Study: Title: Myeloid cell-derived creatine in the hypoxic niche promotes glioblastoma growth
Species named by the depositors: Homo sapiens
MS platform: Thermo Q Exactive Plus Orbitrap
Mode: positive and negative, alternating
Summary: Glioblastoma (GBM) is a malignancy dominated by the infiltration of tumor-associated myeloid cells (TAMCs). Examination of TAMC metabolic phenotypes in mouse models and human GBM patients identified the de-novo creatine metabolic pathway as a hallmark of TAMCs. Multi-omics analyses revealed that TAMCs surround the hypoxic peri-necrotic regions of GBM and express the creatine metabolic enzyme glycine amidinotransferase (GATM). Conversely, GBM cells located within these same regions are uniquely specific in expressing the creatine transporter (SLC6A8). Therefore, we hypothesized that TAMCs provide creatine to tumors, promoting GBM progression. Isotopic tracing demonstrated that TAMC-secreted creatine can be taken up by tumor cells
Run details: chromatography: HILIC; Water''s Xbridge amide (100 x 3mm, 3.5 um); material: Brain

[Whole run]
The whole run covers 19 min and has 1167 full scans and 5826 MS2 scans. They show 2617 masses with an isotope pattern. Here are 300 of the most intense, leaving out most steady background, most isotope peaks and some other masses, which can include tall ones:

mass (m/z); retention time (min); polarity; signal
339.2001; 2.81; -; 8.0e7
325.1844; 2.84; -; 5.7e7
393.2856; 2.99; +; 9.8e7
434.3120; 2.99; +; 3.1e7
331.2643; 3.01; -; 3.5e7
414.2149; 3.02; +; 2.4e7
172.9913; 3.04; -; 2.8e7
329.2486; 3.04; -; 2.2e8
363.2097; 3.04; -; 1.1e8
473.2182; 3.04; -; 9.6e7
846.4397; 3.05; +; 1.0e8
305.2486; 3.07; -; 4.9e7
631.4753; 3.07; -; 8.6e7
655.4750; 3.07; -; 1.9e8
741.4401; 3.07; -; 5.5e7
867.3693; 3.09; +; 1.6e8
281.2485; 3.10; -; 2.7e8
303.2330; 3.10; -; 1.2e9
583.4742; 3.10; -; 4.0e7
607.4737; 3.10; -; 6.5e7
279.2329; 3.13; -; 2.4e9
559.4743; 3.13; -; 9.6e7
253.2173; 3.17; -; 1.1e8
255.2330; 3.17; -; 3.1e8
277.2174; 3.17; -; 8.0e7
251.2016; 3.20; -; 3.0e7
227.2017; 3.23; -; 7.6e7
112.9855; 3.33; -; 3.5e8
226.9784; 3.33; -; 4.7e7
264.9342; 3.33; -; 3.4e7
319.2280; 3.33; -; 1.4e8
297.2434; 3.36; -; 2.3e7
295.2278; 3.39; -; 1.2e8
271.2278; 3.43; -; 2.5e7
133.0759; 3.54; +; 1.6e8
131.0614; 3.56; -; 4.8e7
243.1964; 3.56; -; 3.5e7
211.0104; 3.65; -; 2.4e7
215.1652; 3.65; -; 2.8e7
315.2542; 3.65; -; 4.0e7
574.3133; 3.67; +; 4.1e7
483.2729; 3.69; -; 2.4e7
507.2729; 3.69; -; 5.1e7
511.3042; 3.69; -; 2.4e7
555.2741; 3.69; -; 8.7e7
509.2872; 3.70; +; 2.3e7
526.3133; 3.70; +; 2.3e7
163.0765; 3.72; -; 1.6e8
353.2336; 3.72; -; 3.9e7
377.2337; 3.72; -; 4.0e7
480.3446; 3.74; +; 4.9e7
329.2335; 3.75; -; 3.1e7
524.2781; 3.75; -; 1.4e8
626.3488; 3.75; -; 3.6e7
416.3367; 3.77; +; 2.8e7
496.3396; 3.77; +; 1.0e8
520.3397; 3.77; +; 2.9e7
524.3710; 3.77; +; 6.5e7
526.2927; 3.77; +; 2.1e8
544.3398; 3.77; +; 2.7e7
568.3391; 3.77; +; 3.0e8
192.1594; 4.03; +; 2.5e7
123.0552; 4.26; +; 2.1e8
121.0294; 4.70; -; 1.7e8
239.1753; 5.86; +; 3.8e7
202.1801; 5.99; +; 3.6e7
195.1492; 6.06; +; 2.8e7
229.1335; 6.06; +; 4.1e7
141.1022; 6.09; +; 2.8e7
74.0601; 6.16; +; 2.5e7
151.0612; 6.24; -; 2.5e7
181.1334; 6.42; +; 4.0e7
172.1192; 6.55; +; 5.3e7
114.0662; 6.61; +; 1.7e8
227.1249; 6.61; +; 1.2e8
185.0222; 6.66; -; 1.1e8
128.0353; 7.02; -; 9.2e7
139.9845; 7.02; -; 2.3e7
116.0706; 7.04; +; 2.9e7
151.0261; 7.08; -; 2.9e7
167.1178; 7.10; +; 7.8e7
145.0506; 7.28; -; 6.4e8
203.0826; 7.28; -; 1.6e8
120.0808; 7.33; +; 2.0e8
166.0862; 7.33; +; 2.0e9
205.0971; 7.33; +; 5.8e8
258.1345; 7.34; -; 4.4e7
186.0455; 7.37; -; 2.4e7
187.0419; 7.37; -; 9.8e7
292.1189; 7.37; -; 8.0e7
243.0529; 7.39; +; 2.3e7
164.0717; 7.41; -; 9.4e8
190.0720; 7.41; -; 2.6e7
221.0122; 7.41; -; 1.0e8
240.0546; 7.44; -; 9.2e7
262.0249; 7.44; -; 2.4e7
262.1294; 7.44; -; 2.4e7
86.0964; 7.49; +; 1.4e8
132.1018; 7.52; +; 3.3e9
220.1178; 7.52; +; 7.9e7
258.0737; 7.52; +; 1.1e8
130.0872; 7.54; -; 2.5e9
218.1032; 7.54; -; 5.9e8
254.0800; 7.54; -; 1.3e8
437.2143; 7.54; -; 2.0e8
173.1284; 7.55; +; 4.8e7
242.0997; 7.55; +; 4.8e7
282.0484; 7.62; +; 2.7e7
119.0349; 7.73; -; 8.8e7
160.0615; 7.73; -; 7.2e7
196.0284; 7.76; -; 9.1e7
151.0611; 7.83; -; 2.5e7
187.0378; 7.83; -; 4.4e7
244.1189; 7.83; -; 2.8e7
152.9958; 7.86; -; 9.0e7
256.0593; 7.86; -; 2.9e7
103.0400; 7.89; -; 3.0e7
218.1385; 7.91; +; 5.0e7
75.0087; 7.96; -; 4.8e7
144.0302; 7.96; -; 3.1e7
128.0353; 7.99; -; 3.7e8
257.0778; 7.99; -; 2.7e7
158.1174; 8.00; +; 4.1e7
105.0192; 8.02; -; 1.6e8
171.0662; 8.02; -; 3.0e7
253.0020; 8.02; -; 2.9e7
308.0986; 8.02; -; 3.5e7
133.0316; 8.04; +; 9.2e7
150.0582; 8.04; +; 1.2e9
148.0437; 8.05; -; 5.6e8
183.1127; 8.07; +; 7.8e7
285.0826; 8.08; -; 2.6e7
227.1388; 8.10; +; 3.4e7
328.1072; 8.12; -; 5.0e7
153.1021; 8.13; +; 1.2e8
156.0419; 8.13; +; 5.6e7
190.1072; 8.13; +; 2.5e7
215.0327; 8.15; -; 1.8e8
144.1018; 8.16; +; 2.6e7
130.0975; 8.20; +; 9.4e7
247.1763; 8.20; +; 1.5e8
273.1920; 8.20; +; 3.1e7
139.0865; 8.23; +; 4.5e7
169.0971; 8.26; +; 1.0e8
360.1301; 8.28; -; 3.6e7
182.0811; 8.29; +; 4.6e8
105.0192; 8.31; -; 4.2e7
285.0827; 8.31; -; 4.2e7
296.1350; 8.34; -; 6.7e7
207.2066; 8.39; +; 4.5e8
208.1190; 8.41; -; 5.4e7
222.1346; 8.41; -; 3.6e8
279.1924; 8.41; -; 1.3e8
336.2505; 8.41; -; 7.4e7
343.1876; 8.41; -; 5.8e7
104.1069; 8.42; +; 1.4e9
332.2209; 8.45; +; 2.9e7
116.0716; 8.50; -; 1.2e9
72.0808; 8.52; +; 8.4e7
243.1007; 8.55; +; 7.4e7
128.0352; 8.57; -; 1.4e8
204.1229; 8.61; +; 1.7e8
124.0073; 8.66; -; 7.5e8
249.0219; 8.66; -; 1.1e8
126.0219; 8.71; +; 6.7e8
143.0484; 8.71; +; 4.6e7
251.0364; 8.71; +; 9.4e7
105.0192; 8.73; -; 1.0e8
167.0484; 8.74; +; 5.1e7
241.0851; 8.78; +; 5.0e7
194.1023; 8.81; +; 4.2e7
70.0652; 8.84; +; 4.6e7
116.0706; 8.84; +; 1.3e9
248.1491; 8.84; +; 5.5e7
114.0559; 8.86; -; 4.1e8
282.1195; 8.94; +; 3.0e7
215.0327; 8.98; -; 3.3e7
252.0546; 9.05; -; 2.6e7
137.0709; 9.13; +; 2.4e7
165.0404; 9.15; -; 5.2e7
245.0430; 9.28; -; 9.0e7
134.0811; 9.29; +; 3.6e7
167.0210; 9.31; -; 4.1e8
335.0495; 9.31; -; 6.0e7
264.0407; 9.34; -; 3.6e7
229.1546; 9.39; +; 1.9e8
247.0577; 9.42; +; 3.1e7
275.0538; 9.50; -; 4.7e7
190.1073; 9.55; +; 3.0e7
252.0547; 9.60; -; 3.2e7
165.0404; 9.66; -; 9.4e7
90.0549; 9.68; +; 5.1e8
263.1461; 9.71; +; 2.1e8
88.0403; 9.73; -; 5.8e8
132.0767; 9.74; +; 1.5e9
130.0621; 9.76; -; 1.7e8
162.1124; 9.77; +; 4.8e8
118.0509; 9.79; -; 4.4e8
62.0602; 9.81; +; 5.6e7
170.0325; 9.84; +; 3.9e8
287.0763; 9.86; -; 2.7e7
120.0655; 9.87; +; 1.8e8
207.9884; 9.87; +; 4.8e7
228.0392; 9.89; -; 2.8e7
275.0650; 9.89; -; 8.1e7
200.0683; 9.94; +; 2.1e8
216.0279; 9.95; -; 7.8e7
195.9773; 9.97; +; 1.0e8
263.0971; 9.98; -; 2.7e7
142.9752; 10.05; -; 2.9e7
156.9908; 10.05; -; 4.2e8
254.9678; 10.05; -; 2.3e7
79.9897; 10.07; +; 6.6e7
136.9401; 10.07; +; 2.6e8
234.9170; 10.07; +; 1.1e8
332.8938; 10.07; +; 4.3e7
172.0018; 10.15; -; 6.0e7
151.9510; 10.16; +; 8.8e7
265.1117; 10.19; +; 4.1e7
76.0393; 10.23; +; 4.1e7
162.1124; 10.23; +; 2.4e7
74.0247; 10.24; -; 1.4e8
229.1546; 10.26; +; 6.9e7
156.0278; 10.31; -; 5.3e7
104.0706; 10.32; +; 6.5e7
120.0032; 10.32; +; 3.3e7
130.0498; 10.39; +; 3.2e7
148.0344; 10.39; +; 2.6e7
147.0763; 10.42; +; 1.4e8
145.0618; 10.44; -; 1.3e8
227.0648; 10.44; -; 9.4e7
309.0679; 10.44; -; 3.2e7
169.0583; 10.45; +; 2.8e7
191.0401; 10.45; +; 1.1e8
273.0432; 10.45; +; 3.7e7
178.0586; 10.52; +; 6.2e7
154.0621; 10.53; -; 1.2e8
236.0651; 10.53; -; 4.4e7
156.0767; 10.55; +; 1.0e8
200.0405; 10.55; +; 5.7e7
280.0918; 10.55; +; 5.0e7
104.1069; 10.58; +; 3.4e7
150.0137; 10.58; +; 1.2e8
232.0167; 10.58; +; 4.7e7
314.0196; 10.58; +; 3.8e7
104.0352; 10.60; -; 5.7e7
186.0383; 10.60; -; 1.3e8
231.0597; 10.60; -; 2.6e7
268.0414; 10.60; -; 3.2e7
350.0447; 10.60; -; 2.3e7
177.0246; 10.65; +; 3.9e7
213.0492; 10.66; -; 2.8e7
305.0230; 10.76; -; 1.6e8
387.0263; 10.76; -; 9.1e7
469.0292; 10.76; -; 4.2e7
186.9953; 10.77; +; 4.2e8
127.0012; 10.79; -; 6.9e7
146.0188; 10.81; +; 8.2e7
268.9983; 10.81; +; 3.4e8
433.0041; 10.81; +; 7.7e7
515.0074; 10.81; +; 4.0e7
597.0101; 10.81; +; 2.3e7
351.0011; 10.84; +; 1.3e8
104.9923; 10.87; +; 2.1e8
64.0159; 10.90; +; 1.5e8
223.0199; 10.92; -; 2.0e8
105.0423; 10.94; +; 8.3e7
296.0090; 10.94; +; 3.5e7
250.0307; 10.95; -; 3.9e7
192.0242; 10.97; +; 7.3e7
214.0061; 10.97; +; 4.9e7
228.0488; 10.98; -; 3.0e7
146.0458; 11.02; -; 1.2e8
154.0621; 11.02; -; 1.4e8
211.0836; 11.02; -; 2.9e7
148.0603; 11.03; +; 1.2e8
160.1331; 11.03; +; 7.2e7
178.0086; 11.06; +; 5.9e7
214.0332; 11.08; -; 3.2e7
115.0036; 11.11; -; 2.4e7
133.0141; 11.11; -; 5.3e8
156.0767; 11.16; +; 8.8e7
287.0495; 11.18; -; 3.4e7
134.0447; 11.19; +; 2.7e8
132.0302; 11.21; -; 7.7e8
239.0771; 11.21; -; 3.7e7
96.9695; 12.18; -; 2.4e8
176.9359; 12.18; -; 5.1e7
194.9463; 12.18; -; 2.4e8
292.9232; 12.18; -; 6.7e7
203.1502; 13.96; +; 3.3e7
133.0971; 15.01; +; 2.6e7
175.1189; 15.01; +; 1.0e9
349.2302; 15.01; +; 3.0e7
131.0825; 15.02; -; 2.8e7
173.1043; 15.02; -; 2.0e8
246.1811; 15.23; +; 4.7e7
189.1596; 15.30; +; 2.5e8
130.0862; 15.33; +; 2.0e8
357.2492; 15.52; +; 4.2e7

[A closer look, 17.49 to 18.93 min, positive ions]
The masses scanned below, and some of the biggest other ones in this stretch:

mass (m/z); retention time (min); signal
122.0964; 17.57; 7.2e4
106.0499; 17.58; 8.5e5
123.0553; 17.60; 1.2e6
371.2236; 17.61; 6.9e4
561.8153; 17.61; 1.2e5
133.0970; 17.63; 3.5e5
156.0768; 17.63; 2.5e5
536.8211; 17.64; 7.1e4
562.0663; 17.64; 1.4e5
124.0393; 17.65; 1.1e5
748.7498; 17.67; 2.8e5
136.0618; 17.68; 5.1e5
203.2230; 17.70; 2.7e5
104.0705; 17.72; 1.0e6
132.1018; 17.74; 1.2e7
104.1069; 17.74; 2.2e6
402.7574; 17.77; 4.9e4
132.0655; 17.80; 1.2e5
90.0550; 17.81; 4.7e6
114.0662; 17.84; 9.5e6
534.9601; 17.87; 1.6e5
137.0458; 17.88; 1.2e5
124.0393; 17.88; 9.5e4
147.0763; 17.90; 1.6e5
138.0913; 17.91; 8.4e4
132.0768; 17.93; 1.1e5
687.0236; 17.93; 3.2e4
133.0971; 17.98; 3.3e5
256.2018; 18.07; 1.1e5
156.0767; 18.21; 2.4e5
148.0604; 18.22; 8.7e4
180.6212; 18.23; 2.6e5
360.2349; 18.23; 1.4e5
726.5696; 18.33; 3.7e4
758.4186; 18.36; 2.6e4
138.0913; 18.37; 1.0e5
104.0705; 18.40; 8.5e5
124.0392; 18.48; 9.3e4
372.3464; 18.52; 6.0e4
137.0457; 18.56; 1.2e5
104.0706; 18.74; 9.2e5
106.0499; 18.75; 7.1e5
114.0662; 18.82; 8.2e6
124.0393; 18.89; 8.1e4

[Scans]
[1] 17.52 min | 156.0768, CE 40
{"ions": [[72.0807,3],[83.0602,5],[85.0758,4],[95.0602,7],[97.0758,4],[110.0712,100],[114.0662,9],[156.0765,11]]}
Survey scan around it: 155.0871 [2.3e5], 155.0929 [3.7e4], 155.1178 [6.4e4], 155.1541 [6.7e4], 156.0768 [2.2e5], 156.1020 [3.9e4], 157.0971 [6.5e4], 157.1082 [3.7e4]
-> [M+H]+ of C6H9N3O2, probably histidine, NC(Cc1c[nH]cn1)C(=O)O. Likely class: Carboxylic acids and derivatives.
Peak formulas, by exact mass:
- 83.0602 C4H7N2+ from *Cc1c[nH]cn1
- 95.0602 C5H7N2+ (CH3NO2 lost)
- 110.0712 C5H8N3+ histidine immonium
- 114.0662 C4H8N3O+ (C2H2O lost)
- 156.0765 C6H10N3O2+ (precursor)
Possible structures for C6H9N3O2 [M+H]+ (probability):
- histidine, NC(Cc1c[nH]cn1)C(=O)O (88%)
- other (12%)

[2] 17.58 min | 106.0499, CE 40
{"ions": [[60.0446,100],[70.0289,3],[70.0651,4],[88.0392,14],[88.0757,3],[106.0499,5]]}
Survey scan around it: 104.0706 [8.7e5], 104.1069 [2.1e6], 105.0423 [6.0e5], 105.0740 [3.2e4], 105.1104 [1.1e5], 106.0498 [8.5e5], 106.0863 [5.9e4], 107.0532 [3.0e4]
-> Tentatively SERINE, NC(CO)C(=O)O or a related isomer (C3H7NO3, [M+H]+). Likely class: Carboxylic acids and derivatives.
Peak formulas, by exact mass:
- 60.0446 C2H6NO+ (CH2O2 lost)
- 88.0392 C3H6NO2+ (H2O lost)
- 106.0499 C3H8NO3+ (precursor)
Possible structures for C3H7NO3 [M+H]+ (probability):
- SERINE, NC(CO)C(=O)O (42%)
- other (58%)

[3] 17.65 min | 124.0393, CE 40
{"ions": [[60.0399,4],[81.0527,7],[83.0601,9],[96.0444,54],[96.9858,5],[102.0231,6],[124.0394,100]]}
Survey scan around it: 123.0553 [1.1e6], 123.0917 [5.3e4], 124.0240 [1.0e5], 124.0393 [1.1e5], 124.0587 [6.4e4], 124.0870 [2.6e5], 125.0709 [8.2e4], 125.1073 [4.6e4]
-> Tentatively Picolinic acid, O=C(O)c1ccccn1 (C6H5NO2, [M+H]+). The spectrum may be mixed.
Peak formulas, by exact mass:
- 96.0444 C5H6NO+ (CO lost)
- 124.0394 C6H6NO2+ (precursor)
Possible structures for C6H5NO2 [M+H]+ (probability):
- Picolinic acid, O=C(O)c1ccccn1 (53%)
- other (47%)

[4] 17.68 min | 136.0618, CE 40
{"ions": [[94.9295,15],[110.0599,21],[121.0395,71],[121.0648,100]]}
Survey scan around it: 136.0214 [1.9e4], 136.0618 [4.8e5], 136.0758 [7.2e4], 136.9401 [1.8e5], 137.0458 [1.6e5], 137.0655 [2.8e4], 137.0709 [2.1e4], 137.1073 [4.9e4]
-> Ion formula probably C5H6N5+. May be an in-source fragment. Some main peaks are unassigned, so the spectrum may be mixed.

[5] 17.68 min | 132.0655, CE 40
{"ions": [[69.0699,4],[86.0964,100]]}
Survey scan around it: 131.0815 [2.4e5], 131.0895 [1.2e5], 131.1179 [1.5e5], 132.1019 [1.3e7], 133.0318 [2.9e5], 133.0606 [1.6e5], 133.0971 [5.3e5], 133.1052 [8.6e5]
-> Ion formula probably C5H10NO3+. The call may need more than this one scan. Some main peaks are unassigned, so the spectrum may be mixed. The spectrum may be mixed.

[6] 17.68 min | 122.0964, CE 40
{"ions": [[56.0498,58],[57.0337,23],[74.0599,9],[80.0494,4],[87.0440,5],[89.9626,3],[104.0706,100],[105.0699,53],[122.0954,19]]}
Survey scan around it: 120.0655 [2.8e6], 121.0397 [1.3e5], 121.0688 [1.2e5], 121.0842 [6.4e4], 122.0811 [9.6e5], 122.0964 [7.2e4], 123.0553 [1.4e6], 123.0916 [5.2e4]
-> Composition C8H12N+; not identified further. The spectrum may be mixed.

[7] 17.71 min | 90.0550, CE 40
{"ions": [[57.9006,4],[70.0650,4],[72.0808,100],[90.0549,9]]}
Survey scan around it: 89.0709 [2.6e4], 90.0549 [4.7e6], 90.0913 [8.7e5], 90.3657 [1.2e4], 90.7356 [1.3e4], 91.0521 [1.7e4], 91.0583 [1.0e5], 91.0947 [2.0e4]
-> Ion formula probably C3H8NO2+. Some main peaks are unassigned, so the spectrum may be mixed.

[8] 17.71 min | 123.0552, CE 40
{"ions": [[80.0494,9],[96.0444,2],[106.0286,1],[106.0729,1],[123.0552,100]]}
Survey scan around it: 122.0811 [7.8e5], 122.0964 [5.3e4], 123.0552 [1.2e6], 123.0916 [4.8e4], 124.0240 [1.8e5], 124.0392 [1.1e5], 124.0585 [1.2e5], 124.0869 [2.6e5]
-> [M+H]+ of C6H6N2O, probably Nicotinamide, NC(=O)c1cccnc1. Likely class: Pyridines and derivatives.
Peak formulas, by exact mass:
- 80.0494 C5H6N+ (HNCO lost)
- 96.0444 C5H6NO+ (HCN lost)
- 106.0286 C6H4NO+ (NH3 lost)
- 123.0552 C6H7N2O+ (precursor)
Possible structures for C6H6N2O [M+H]+ (probability):
- Nicotinamide, NC(=O)c1cccnc1 (87%)
- other (13%)

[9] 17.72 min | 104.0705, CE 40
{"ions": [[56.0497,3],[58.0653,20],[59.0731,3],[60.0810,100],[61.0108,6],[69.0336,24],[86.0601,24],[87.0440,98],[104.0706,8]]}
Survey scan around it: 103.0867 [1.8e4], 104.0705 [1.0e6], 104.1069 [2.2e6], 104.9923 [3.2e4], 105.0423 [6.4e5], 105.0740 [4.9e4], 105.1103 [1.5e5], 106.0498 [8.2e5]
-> C4H10NO2+; most likely C4H9NO2 as [M+H]+. No structure assigned. The spectrum may be mixed.
Peak formulas, by exact mass:
- 58.0653 C3H8N+ (CH2O2 lost)
- 60.0810 C3H10N+ (CO2 lost)
- 69.0336 C4H5O+ (H2O + NH3 lost)
- 86.0601 C4H8NO+ (H2O lost)
- 87.0440 C4H7O2+ (NH3 lost)
- 104.0706 C4H10NO2+ (precursor)
Possible structures for C4H9NO2 [M+H]+ (probability):
- gamma-Aminobutyric acid, NCCCC(=O)O (31%)
- 3-Aminobutanoic acid, CC(N)CC(=O)O (4%)
- other (65%)

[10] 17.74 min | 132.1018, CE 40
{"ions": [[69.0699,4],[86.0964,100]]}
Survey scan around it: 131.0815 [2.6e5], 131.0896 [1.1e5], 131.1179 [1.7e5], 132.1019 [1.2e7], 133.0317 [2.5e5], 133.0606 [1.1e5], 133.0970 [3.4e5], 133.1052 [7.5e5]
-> Tentatively Isoleucine, CCC(C)C(N)C(=O)O or a related isomer (C6H13NO2, [M+H]+). Likely class: Carboxylic acids and derivatives.
Peak formulas, by exact mass:
- 86.0964 C5H12N+ (CH2O2 lost)

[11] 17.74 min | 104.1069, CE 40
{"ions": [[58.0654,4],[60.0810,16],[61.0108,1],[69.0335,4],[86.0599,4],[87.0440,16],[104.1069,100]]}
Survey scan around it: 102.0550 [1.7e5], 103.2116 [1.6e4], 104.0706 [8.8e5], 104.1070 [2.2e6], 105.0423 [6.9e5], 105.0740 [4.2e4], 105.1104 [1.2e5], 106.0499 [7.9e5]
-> Composition C5H14NO+; not identified further.

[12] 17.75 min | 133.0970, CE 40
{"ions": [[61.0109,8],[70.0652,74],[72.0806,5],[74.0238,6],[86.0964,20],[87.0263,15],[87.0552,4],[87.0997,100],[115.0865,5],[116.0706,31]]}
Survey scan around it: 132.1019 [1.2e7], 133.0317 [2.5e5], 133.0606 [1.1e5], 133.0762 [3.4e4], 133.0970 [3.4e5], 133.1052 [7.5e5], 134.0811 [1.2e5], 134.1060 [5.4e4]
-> Composition C5H13N2O2+; not identified further. The spectrum may be mixed.

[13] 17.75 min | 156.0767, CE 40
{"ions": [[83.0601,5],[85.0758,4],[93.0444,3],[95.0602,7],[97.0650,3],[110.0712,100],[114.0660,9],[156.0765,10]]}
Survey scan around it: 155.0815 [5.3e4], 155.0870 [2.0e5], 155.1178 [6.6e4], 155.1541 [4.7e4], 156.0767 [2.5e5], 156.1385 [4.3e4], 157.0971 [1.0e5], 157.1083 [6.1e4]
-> [M+H]+ of C6H9N3O2, probably histidine, NC(Cc1c[nH]cn1)C(=O)O. Likely class: Carboxylic acids and derivatives.
Peak formulas, by exact mass:
- 83.0601 C4H7N2+ from *Cc1c[nH]cn1
- 85.0758 C4H9N2+ (C2HNO2 lost)
- 95.0602 C5H7N2+ (CH3NO2 lost)
- 110.0712 C5H8N3+ histidine immonium
- 114.0660 C4H8N3O+ (C2H2O lost)
- 156.0765 C6H10N3O2+ (precursor)
Possible structures for C6H9N3O2 [M+H]+ (probability):
- histidine, NC(Cc1c[nH]cn1)C(=O)O (88%)
- other (12%)

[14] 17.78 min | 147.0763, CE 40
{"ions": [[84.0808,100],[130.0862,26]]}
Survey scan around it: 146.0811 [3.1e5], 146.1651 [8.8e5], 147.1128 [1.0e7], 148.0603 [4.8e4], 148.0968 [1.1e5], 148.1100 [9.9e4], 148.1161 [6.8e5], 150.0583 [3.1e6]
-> Composition C5H11N2O3+; not identified further. The spectrum may be mixed.

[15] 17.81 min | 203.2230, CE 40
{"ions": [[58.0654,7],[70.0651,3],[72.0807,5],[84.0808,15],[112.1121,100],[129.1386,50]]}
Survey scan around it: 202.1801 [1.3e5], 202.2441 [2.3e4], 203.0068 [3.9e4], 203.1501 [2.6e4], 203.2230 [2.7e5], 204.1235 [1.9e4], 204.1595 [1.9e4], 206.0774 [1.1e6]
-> Composition C10H27N4+; not identified further. Some main peaks are unassigned, so the spectrum may be mixed.

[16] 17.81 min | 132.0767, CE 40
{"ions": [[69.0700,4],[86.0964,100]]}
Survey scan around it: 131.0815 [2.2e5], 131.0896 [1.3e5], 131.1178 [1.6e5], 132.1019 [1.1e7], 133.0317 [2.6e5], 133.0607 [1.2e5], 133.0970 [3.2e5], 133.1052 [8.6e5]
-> Composition C4H10N3O2+; not identified further. A better scan would help confirm this. Some main peaks are unassigned, so the spectrum may be mixed. The spectrum may be mixed.

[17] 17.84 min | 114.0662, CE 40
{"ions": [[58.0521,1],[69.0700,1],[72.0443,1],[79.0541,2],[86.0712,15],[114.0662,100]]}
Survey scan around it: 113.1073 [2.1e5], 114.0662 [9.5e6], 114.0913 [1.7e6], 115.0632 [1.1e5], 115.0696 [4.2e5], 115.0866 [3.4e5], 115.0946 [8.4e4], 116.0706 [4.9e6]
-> C4H8N3O+; most likely C4H7N3O as [M+H]+. No structure assigned.
Peak formulas, by exact mass:
- 72.0443 C3H6NO+ (CH2N2 lost)
- 86.0712 C3H8N3+ (CO lost)
- 114.0662 C4H8N3O+ (precursor)
Possible structures for C4H7N3O [M+H]+ (probability):
- Creatinine, Cn1cc(O)nc1N (14%)
- other (86%)

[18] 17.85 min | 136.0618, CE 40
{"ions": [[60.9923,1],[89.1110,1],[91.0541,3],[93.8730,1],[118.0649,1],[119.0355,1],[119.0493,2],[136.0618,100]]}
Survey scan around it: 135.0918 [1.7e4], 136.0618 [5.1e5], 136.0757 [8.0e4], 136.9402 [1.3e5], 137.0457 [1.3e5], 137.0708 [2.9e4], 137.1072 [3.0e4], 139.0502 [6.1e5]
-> Composition C5H6N5+; not identified further.

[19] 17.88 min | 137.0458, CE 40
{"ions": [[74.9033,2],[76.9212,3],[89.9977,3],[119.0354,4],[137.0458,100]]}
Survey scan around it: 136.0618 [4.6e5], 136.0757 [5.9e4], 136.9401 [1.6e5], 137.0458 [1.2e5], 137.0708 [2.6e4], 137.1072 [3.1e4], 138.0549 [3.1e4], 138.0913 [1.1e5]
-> C5H5N4O+; most likely C5H4N4O as [M+H]+. No structure assigned. The spectrum may be mixed.

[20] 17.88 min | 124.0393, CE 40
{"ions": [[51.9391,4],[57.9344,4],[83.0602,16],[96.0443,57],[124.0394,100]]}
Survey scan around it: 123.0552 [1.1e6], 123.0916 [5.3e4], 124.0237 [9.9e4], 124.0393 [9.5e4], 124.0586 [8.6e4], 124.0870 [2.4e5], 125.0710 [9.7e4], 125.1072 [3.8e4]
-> C6H6NO2+; most likely C6H5NO2 as [M+H]+. No structure assigned. The spectrum may be mixed.
Peak formulas, by exact mass:
- 96.0443 C5H6NO+ (CO lost)
- 124.0394 C6H6NO2+ (precursor)
Possible structures for C6H5NO2 [M+H]+ (probability):
- Picolinic acid, O=C(O)c1ccccn1 (36%)
- other (64%)

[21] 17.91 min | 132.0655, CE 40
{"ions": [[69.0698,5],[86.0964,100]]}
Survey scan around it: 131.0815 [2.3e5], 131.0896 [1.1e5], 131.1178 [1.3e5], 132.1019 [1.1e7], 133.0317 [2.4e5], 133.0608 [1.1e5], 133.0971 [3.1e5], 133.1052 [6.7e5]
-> Composition C5H10NO3+; not identified further. A better scan would help confirm this. Some main peaks are unassigned, so the spectrum may be mixed. The spectrum may be mixed.

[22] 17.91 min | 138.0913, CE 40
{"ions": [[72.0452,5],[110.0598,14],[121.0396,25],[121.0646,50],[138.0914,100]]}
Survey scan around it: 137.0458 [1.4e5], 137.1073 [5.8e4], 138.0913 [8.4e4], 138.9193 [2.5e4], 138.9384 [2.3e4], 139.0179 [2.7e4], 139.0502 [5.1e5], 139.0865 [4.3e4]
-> C8H12NO+; most likely C8H11NO as [M+H]+. No structure assigned.
Peak formulas, by exact mass:
- 72.0452 C3H6NO+ (C5H6 lost)
- 110.0598 C6H8NO+ (C2H4 lost)
- 121.0646 C8H9O+ (NH3 lost)
- 138.0914 C8H12NO+ (precursor)
Possible structures for C8H11NO [M+H]+ (probability):
- Tyramine, NCCc1ccc(O)cc1 (30%)
- other (70%)

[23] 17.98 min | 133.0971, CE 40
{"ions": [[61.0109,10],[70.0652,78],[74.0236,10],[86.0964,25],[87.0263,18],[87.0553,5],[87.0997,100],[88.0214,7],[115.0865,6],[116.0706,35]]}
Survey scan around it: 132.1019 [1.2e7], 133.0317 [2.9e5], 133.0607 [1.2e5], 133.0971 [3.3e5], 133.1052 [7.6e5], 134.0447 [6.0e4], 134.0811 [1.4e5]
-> Composition C5H13N2O2+; not identified further. The spectrum may be mixed.

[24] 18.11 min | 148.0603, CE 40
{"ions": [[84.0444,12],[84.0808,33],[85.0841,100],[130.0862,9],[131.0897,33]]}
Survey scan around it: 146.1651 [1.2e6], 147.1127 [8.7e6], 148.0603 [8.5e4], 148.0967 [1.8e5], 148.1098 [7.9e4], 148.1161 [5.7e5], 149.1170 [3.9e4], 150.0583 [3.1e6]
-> Composition C5H10NO4+; not identified further. Some main peaks are unassigned, so the spectrum may be mixed. The spectrum may be mixed.

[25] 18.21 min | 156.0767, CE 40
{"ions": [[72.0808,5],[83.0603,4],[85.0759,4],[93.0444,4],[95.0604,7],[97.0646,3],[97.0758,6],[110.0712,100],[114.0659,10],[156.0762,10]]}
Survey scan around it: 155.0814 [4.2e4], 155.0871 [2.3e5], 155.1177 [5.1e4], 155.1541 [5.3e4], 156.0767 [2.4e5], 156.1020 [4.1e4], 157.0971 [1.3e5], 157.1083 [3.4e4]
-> [M+H]+ of C6H9N3O2, probably histidine, NC(Cc1c[nH]cn1)C(=O)O. Likely class: Carboxylic acids and derivatives.
Peak formulas, by exact mass:
- 72.0808 C4H10N+ (C2N2O2 lost)
- 95.0604 C5H7N2+ (CH3NO2 lost)
- 97.0758 C5H9N2+ (CHNO2 lost)
- 110.0712 C5H8N3+ histidine immonium
- 114.0659 C4H8N3O+ (C2H2O lost)
- 156.0762 C6H10N3O2+ (precursor)
Possible structures for C6H9N3O2 [M+H]+ (probability):
- histidine, NC(Cc1c[nH]cn1)C(=O)O (87%)
- other (13%)

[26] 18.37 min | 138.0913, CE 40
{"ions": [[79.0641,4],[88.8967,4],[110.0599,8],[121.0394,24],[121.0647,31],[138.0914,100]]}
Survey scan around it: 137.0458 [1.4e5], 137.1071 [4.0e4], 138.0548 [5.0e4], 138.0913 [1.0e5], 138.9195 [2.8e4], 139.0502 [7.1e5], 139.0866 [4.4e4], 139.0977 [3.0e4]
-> C8H12NO+; most likely C8H11NO as [M+H]+. No structure assigned.
Peak formulas, by exact mass:
- 110.0599 C6H8NO+ (C2H4 lost)
- 121.0647 C8H9O+ (NH3 lost)
- 138.0914 C8H12NO+ (precursor)
Possible structures for C8H11NO [M+H]+ (probability):
- Tyramine, NCCc1ccc(O)cc1 (23%)
- 2-(6-aminocyclohexa-2,4-dien-1-ylidene)ethanol, NC1C=CC=CC1=CCO (4%)
- other (73%)

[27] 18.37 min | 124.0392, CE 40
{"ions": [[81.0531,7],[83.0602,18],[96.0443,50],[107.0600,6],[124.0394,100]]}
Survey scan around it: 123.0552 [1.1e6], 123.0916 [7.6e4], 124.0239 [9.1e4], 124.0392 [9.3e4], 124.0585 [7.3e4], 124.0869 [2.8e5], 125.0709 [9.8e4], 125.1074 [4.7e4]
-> C6H6NO2+; most likely C6H5NO2 as [M+H]+. No structure assigned.
Peak formulas, by exact mass:
- 96.0443 C5H6NO+ (CO lost)
- 124.0394 C6H6NO2+ (precursor)
Possible structures for C6H5NO2 [M+H]+ (probability):
- Isonicotinic acid, O=C(O)c1ccncc1 (30%)
- Picolinic acid, O=C(O)c1ccccn1 (4%)
- other (66%)

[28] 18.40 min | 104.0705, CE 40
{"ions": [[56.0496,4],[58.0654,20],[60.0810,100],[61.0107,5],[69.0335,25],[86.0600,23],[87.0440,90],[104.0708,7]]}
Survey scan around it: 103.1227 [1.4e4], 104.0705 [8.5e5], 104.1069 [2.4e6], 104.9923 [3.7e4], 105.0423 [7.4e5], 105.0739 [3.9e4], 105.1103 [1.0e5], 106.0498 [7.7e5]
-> C4H10NO2+; most likely C4H9NO2 as [M+H]+. No structure assigned. The spectrum may be mixed.
Peak formulas, by exact mass:
- 58.0654 C3H8N+ (CH2O2 lost)
- 60.0810 C3H10N+ (CO2 lost)
- 69.0335 C4H5O+ (H2O + NH3 lost)
- 86.0600 C4H8NO+ (H2O lost)
- 87.0440 C4H7O2+ (NH3 lost)
- 104.0708 C4H10NO2+ (precursor)
Possible structures for C4H9NO2 [M+H]+ (probability):
- gamma-Aminobutyric acid, NCCCC(=O)O (31%)
- 3-Aminobutanoic acid, CC(N)CC(=O)O (4%)
- other (65%)

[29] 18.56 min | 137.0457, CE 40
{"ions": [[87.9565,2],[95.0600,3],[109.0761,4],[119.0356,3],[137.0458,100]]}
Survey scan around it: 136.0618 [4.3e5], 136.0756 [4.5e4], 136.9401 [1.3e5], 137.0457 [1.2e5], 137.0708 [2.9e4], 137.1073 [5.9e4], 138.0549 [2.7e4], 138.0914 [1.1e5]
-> Ion formula probably C5H5N4O+. The spectrum may be mixed.

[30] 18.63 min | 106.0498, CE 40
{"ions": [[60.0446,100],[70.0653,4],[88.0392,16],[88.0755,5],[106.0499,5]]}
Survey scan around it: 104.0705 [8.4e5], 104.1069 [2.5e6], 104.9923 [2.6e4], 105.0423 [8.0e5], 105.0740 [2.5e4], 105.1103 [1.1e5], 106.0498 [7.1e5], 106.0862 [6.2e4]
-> Tentatively SERINE, NC(CO)C(=O)O (C3H7NO3, [M+H]+). Likely class: Carboxylic acids and derivatives.
Peak formulas, by exact mass:
- 60.0446 C2H6NO+ (CH2O2 lost)
- 88.0392 C3H6NO2+ (H2O lost)
- 106.0499 C3H8NO3+ (precursor)
Possible structures for C3H7NO3 [M+H]+ (probability):
- SERINE, NC(CO)C(=O)O (52%)
- other (48%)

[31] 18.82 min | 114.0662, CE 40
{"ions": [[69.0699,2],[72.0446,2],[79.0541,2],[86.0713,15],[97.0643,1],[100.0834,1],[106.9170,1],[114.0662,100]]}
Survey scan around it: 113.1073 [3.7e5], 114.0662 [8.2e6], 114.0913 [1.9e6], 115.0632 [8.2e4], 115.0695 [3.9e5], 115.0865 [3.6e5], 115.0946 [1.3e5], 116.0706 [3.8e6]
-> Tentatively Creatinine, CN1CC(=O)NC1=N or a related isomer (C4H7N3O, [M+H]+). Likely class: Carboxylic acids and derivatives.
Peak formulas, by exact mass:
- 72.0446 C3H6NO+ (CH2N2 lost)
- 86.0713 C3H8N3+ (CO lost)
- 114.0662 C4H8N3O+ (precursor)
Possible structures (probability):
- Creatinine, CN1CC(=O)NC1=N as [M+H]+ (37%)
- Creatine, CN(CC(=O)O)C(=N)N as [M+H-H2O]+ (7%)
- other (56%)

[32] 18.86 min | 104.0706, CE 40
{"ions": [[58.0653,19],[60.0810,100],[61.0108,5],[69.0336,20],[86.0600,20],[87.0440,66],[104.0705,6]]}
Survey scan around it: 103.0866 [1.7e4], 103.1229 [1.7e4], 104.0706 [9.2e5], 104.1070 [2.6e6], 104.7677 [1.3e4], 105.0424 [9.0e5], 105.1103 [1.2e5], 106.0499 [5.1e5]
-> C4H10NO2+; most likely C4H9NO2 as [M+H]+. No structure assigned. The spectrum may be mixed.
Peak formulas, by exact mass:
- 58.0653 C3H8N+ (CH2O2 lost)
- 60.0810 C3H10N+ (CO2 lost)
- 69.0336 C4H5O+ (H2O + NH3 lost)
- 86.0600 C4H8NO+ (H2O lost)
- 87.0440 C4H7O2+ (NH3 lost)
- 104.0705 C4H10NO2+ (precursor)
Possible structures for C4H9NO2 [M+H]+ (probability):
- gamma-Aminobutyric acid, NCCCC(=O)O (31%)
- 3-Aminobutanoic acid, CC(N)CC(=O)O (4%)
- other (65%)

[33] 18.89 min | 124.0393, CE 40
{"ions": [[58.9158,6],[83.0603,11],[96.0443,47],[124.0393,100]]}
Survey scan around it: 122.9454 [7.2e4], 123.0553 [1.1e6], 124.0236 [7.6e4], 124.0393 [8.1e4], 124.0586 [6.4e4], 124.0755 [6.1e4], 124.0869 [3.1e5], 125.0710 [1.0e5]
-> C6H6NO2+; most likely C6H5NO2 as [M+H]+. No structure assigned.
Peak formulas, by exact mass:
- 96.0443 C5H6NO+ (CO lost)
- 124.0393 C6H6NO2+ (precursor)
Possible structures for C6H5NO2 [M+H]+ (probability):
- Picolinic acid, O=C(O)c1ccccn1 (36%)
- other (64%)

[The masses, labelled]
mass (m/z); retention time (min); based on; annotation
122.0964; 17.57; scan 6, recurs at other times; probably C8H12N+ (the spectrum may be mixed) (perhaps background, or a peak's tail)
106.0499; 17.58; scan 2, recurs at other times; tentatively SERINE or an isomer, C3H7NO3 [M+H]+ (perhaps background, or a peak's tail)
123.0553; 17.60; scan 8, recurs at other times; likely Nicotinamide, C6H6N2O [M+H]+ (perhaps background, or a peak's tail)
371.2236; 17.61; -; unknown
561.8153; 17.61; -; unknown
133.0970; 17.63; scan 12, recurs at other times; probably C5H13N2O2+ (the spectrum may be mixed) (perhaps background, or a peak's tail)
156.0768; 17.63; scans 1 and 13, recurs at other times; likely histidine, C6H9N3O2 [M+H]+ (perhaps background, or a peak's tail)
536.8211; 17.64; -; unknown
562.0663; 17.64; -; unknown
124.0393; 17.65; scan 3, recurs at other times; tentatively Picolinic acid, C6H5NO2 [M+H]+ (the spectrum may be mixed) (perhaps background, or a peak's tail)
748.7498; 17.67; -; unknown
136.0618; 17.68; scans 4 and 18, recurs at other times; tentatively C5H6N5+ (the spectrum may be mixed) (perhaps background, or a peak's tail)
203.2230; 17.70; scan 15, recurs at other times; probably C10H27N4+ (the spectrum may be mixed) (perhaps background, or a peak's tail)
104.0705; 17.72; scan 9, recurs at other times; probably C4H9NO2 [M+H]+ (the spectrum may be mixed) (perhaps background, or a peak's tail)
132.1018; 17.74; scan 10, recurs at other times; tentatively Isoleucine or an isomer, C6H13NO2 [M+H]+ (perhaps background, or a peak's tail)
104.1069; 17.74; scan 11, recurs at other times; probably C5H14NO+ (perhaps background, or a peak's tail)
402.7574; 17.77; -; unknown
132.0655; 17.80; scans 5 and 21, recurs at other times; tentatively C5H10NO3+ (the spectrum may be mixed) (perhaps background, or a peak's tail)
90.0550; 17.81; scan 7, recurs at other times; tentatively C3H8NO2+ (the spectrum may be mixed) (perhaps background, or a peak's tail)
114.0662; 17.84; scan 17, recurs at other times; probably C4H7N3O [M+H]+ (perhaps background, or a peak's tail)
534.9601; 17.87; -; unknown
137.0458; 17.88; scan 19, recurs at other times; probably C5H4N4O [M+H]+ (the spectrum may be mixed) (perhaps background, or a peak's tail)
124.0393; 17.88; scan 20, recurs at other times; probably C6H5NO2 [M+H]+ (the spectrum may be mixed) (perhaps background, or a peak's tail)
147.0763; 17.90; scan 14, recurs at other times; probably C5H11N2O3+ (the spectrum may be mixed) (perhaps background, or a peak's tail)
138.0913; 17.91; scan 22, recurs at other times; probably C8H11NO [M+H]+ (perhaps background, or a peak's tail)
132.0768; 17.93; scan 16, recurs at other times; probably C4H10N3O2+ (the spectrum may be mixed) (perhaps background, or a peak's tail)
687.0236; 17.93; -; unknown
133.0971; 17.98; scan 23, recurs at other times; probably C5H13N2O2+ (the spectrum may be mixed) (perhaps background, or a peak's tail)
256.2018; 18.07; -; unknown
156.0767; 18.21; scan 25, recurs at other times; likely histidine, C6H9N3O2 [M+H]+ (perhaps background, or a peak's tail)
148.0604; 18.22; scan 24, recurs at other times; probably C5H10NO4+ (the spectrum may be mixed) (perhaps background, or a peak's tail)
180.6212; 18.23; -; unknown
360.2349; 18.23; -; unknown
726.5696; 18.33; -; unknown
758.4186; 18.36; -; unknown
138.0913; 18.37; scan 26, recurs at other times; probably C8H11NO [M+H]+ (perhaps background, or a peak's tail)
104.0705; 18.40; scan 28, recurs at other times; probably C4H9NO2 [M+H]+ (the spectrum may be mixed) (perhaps background, or a peak's tail)
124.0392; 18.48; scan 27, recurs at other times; probably C6H5NO2 [M+H]+ (perhaps background, or a peak's tail)
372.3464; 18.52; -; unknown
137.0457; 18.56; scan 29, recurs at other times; tentatively C5H5N4O+ (the spectrum may be mixed) (perhaps background, or a peak's tail)
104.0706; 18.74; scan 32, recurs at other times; probably C4H9NO2 [M+H]+ (the spectrum may be mixed) (perhaps background, or a peak's tail)
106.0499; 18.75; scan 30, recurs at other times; tentatively SERINE, C3H7NO3 [M+H]+ (perhaps background, or a peak's tail)
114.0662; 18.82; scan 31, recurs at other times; tentatively Creatinine or an isomer, C4H7N3O [M+H]+ (perhaps background, or a peak's tail)
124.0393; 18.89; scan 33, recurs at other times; probably C6H5NO2 [M+H]+ (perhaps background, or a peak's tail)